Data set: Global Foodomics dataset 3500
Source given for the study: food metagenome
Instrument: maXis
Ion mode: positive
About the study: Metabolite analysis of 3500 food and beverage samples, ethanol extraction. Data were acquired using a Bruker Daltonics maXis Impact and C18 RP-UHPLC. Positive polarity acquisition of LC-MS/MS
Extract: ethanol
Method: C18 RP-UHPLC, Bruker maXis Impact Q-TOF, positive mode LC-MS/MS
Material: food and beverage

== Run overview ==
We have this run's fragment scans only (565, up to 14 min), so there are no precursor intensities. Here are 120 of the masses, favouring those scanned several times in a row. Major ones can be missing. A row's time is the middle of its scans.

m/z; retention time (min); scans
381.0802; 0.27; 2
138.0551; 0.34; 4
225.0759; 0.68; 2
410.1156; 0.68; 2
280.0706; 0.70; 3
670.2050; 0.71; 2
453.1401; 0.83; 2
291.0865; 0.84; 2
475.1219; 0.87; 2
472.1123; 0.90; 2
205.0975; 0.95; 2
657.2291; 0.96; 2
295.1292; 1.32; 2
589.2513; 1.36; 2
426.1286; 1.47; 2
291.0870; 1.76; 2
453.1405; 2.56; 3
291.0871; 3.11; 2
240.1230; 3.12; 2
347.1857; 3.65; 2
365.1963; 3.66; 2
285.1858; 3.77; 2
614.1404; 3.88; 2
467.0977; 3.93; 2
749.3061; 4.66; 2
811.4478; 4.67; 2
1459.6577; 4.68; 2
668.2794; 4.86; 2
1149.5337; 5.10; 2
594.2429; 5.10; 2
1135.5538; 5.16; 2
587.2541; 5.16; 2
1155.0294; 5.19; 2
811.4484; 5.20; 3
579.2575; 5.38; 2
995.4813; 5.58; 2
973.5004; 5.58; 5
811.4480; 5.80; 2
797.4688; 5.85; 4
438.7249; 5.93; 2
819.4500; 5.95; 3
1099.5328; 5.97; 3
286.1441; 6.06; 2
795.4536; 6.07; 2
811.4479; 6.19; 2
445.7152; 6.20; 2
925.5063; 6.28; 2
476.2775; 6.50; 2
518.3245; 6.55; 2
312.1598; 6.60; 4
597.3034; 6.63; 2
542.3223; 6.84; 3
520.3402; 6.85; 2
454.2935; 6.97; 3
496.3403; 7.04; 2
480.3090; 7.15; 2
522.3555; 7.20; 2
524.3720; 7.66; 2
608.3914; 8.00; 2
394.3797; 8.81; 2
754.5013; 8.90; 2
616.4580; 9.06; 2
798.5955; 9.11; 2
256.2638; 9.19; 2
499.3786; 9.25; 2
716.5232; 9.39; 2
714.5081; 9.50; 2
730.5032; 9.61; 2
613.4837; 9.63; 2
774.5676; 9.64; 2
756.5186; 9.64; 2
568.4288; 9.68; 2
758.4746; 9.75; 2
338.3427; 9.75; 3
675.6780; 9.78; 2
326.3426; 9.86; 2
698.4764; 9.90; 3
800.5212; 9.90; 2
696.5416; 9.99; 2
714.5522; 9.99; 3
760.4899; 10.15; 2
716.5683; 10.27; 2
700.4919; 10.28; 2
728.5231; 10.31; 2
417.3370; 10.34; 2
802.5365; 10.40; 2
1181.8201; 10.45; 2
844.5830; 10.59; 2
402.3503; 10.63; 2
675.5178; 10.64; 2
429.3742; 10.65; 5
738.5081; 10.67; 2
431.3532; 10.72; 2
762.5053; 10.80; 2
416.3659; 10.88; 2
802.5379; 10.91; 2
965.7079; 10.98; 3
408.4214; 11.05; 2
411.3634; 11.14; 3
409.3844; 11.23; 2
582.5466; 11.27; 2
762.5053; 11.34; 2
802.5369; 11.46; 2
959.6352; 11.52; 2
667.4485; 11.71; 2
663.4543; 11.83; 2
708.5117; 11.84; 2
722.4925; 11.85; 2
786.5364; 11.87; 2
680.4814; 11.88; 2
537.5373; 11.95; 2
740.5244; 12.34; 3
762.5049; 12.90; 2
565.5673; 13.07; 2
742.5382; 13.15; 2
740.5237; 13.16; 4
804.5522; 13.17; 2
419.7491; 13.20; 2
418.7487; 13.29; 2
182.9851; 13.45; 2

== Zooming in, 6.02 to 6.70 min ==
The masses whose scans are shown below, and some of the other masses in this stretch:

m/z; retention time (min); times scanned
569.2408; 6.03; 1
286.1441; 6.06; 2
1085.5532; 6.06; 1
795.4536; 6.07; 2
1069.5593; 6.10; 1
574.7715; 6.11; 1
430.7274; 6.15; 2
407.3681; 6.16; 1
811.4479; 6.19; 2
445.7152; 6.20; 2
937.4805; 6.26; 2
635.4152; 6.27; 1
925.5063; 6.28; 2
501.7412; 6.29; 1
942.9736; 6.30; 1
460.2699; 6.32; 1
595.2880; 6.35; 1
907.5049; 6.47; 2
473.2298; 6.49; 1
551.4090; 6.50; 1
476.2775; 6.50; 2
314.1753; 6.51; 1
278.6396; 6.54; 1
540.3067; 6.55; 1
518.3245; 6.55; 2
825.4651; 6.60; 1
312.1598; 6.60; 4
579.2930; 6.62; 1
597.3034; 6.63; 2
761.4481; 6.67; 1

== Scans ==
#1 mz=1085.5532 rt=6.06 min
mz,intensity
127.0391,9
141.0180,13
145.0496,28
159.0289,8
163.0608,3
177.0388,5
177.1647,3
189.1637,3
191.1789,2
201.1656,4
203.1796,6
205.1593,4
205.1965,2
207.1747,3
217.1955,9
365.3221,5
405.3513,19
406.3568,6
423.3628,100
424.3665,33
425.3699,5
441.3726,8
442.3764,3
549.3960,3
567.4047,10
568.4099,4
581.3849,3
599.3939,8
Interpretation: [M+H]+ of C54H84O22; a weak lead is CC1=C(O)C(=O)CC(OC2CC(C)(C)CC3C4=CCC5C6(C)CCC(OC7OC(C(=O)O)C(O)C(O)C7OC7OC(CO)C(O)C(O)C7OC7OC(CO)C(O)C(O)C7O)C(C)(CO)C6CCC5(C)C4(C)CCC23C)O1 or something close to it. Confidence 0.70. Likely class: Prenol lipids.

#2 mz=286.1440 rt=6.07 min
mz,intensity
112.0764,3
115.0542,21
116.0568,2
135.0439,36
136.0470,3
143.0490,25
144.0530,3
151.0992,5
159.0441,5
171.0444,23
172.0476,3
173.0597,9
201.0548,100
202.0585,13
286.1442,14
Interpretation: [M+H]+, C17H19NO3, O=C(C=CC=Cc1ccc2c(c1)OCO2)N1CCCCC1, Piperine [level 2]

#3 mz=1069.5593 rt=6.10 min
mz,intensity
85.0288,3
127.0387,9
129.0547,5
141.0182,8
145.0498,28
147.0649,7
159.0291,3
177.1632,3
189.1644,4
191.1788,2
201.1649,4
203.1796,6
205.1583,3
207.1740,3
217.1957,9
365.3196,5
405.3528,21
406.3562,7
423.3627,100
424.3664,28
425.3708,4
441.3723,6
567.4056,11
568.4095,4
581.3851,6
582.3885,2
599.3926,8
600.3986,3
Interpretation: Likely Soyasaponin bg, CC1=C(O)C(=O)CC(OC2CC(C)(C)CC3C4=CCC5C6(C)CCC(OC7OC(C(=O)O)C(O)C(O)C7OC7OC(CO)C(O)C(O)C7OC7OC(C)C(O)C(O)C7O)C(C)(CO)C6CCC5(C)C4(C)CCC23C)O1 or a close isomer (C54H84O21, [M+H]+). Confidence 0.72.

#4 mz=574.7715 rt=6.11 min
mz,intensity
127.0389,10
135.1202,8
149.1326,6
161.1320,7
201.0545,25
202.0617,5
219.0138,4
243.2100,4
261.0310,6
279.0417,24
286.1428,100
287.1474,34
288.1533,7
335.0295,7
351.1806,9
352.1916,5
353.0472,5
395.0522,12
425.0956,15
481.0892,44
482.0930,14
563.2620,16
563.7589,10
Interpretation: By mass alone: 161.1320 C12H17+, 149.1326 C11H17+, 127.0389 C6H7O3+. Formula: undetermined. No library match.

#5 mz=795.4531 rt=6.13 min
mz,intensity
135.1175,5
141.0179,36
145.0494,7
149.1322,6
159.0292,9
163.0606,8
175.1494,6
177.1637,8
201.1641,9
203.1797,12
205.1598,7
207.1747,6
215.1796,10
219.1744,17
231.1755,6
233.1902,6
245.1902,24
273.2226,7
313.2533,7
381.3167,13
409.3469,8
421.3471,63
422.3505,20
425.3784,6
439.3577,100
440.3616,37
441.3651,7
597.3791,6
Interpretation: Likely CC1(C)CC(=O)C2(C)CCC3(C)C(=CCC4C5(C)CCC(OC6OC(C(=O)O)C(O)C(O)C6OC6OC(CO)C(O)C(O)C6O)C(C)(CO)C5CCC43C)C2C1 or a close isomer (C42H66O14, [M+H]+). Confidence 0.87.

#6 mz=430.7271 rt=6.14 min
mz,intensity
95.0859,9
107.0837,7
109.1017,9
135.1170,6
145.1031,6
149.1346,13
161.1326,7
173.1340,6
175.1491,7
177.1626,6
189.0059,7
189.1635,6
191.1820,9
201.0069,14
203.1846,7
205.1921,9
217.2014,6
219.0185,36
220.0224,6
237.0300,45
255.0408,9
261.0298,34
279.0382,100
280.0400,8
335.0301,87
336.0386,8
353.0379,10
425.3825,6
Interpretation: By mass alone: 161.1326 C12H17+, 135.1170 C10H15+, 109.1017 C8H13+, 95.0859 C7H11+. Formula: undetermined. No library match.

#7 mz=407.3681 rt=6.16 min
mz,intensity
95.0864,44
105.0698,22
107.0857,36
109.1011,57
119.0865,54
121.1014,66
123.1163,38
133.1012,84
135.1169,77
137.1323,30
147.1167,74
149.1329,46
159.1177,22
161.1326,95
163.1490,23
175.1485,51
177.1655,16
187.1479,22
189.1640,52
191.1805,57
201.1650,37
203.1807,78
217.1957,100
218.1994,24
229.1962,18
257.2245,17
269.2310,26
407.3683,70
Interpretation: C30H47+; most likely C30H50O2 as [M+H-2H2O]+. No structure assigned. Confidence 0.77.

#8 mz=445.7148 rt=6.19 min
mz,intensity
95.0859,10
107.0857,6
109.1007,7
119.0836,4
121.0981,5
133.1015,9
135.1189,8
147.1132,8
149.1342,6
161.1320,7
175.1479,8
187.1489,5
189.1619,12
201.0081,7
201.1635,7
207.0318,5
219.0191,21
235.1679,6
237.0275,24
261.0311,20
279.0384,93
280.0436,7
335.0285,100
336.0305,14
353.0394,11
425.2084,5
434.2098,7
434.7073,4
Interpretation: By mass alone: 161.1320 C12H17+, 147.1132 C6H15N2O2+, 133.1015 C10H13+, 109.1007 C8H13+, 95.0859 C7H11+. Formula: undetermined. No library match.

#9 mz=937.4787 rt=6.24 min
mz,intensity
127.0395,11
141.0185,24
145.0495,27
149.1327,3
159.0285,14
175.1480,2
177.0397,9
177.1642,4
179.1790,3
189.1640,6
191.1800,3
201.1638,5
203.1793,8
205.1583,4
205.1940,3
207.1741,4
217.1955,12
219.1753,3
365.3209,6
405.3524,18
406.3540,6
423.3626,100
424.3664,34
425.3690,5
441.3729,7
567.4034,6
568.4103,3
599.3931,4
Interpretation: C48H73O18+; most likely C48H72O18 as [M+H]+. No structure assigned. Confidence 0.73.
Possible structures for C48H72O18 [M+H]+ (probability): CC1=C(O)C(=O)CC(OC2CC(C)(C)CC3C4=CCC5C6(C)CCC(OC7OC(C(=O)O)C(O)C(O)C7OC7OC(C(=O)O)C(O)C(O)C7O)C(C)(CO)C6CCC5(C)C4(C)CCC23C)O1 (11%); other (89%)

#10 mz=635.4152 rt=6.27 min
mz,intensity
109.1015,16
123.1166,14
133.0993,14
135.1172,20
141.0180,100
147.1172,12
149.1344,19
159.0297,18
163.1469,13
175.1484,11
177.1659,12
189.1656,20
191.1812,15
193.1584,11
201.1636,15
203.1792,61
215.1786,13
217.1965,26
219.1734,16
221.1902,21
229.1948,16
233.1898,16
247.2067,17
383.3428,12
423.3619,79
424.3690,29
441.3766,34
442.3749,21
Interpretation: C36H59O9+; most likely C36H58O9 as [M+H]+. No structure assigned. Confidence 0.85.
Possible structures for C36H58O9 [M+H]+ (probability): soyasapogenol B 3-O-beta-glucuronide, CC1(C)CC(O)C2(C)CCC3(C)C(=CCC4C5(C)CCC(OC6OC(C(=O)O)C(O)C(O)C6O)C(C)(CO)C5CCC43C)C2C1 (17%); other (83%)

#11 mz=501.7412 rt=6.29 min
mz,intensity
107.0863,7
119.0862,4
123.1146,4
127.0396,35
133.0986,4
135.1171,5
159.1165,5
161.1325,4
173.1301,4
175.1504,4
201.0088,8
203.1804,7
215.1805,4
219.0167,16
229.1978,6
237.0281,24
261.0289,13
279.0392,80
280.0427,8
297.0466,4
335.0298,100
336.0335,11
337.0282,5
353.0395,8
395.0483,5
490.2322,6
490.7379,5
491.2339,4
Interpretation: By mass alone: 159.1165 C12H15+, 135.1171 C10H15+, 127.0396 C6H7O3+, 107.0863 C8H11+. Formula: undetermined. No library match.

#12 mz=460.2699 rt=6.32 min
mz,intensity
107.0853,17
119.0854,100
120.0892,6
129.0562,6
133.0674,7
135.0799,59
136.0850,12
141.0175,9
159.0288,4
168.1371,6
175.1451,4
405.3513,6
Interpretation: By mass alone: 119.0854 C9H11+, 107.0853 C8H11+. Formula: undetermined. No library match.

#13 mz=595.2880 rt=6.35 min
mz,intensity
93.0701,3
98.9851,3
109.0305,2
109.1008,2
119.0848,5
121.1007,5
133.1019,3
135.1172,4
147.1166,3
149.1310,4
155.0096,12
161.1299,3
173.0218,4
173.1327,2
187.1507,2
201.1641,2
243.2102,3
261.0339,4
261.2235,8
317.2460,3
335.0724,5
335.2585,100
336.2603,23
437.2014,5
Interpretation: Probably LPI 18:3, C27H47O12P, as [M+H]+. Confidence 0.77.

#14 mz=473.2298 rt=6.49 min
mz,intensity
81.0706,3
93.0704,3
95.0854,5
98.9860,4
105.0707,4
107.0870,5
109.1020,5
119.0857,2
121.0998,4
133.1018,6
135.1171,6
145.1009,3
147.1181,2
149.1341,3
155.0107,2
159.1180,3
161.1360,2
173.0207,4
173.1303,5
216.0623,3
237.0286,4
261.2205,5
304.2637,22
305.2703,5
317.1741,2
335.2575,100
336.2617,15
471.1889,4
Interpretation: By mass alone: 135.1171 C10H15+, 133.1018 C10H13+, 109.1020 C8H13+. Formula: undetermined. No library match.

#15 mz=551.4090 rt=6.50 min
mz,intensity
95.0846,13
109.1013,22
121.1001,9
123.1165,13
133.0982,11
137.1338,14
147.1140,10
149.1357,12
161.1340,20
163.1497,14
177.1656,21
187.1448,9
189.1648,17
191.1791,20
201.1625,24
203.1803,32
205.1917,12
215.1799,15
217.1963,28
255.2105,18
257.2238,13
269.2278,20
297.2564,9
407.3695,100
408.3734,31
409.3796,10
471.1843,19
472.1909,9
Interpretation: Ion formula probably C36H55O4+.

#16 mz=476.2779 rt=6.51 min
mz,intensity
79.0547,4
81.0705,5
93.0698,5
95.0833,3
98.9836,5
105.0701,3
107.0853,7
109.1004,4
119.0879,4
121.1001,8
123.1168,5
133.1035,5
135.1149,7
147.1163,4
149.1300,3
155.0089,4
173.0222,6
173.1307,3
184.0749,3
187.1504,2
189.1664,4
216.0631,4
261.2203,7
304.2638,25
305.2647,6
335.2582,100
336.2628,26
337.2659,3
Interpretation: LPE 18:3, C23H42NO7P, [M+H]+; lysophosphatidylethanolamine by its class-specific fragments. Double-bond position and branching are not determined.

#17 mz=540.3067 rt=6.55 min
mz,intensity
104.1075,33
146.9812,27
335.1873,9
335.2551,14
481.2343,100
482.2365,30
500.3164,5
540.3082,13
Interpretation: Mass differences fit C3H9N to 481.2343. C26H48NNaO7P+; most likely C26H48NO7P as [M+Na]+. No structure assigned. Confidence 0.96. Likely class: Glycerophospholipids.

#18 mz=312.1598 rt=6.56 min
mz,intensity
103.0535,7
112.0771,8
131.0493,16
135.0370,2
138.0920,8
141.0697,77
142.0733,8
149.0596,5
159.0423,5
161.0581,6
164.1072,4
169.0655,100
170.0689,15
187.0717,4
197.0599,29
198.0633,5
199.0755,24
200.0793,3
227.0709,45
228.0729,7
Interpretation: The ion is C19H22NO3+. Confidence 1.00. Likely class: Benzodioxoles.

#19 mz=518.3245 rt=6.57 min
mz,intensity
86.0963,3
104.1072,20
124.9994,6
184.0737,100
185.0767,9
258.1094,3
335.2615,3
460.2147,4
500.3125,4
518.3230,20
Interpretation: Comes out with scan 17, and together they fit one molecule, C26H48NO7P, as [M+Na]+ there and [M+H]+ here. [M+H]+ of LPC 18:3, C26H48NO7P (rule-based lipid annotation). The chain is known only by its carbons and double bonds.

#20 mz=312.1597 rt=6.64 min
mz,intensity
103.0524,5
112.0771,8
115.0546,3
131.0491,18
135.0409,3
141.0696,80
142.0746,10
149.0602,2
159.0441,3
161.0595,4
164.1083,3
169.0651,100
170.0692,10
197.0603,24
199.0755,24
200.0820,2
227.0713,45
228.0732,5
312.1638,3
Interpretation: The ion is C19H22NO3+. Confidence 1.00. Likely class: Benzodioxoles.

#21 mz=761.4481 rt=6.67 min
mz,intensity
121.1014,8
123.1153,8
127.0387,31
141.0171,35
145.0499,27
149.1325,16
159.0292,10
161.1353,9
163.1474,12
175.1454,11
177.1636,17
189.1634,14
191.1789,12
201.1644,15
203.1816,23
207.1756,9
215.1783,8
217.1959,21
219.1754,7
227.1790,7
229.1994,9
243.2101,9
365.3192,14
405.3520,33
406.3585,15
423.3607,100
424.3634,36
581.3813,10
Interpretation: Ion formula probably C42H65O12+. Confidence 0.52.

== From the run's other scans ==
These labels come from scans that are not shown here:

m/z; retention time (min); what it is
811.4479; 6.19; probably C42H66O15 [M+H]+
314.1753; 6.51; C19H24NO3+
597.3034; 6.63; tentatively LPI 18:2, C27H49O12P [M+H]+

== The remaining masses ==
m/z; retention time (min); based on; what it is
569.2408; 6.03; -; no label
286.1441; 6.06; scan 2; putatively Piperine, C17H19NO3 [M+H]+
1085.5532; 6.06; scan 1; tentatively CC1=C(O)C(=O)CC(OC2CC(C)(C)CC3C4=CCC5C6(C)CCC(OC7OC(C(=O)O)C(O)C(O)C7OC7OC(CO)C(O)C(O)C7OC7OC(CO)C(O)C(O)C7O)C(C)(CO)C6CCC5(C)C4(C)CCC23C)O1 or an isomer, C54H84O22 [M+H]+
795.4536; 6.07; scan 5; likely CC1(C)CC(=O)C2(C)CCC3(C)C(=CCC4C5(C)CCC(OC6OC(C(=O)O)C(O)C(O)C6OC6OC(CO)C(O)C(O)C6O)C(C)(CO)C5CCC43C)C2C1 or an isomer, C42H66O14 [M+H]+
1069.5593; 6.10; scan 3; likely Soyasaponin bg or an isomer, C54H84O21 [M+H]+
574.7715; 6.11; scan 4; no label
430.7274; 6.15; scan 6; no label
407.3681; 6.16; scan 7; probably C30H50O2 [M+H-2H2O]+
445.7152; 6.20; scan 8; no label
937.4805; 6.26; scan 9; probably C48H72O18 [M+H]+
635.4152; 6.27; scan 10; probably C36H58O9 [M+H]+
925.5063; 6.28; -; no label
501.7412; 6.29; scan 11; no label
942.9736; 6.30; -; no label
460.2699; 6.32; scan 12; no label
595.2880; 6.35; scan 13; likely LPI 18:3, C27H47O12P [M+H]+
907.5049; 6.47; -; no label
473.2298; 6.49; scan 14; no label
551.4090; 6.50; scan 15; tentatively C36H55O4+
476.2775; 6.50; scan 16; LPE 18:3, C23H42NO7P [M+H]+
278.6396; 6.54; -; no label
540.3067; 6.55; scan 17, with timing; probably [M+Na]+ of the molecule that gives 518.3245 (LPC 18:3)
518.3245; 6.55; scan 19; LPC 18:3, C26H48NO7P [M+H]+
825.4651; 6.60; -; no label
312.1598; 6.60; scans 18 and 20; C19H22NO3+
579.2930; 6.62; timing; probably [M+H-H2O]+ of the molecule that gives 597.3034 (tentatively LPI 18:2)
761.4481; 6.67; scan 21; tentatively C42H65O12+

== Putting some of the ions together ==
- At 6.55 min, 2 masses probably come from one molecule, LPC 18:3 (C26H48NO7P): 518.3245 [M+H]+ and 540.3067 [M+Na]+.
- At 6.63 min, 2 masses probably come from one molecule, tentatively LPI 18:2 (C27H49O12P): 597.3034 [M+H]+ and 579.2930 [M+H-H2O]+.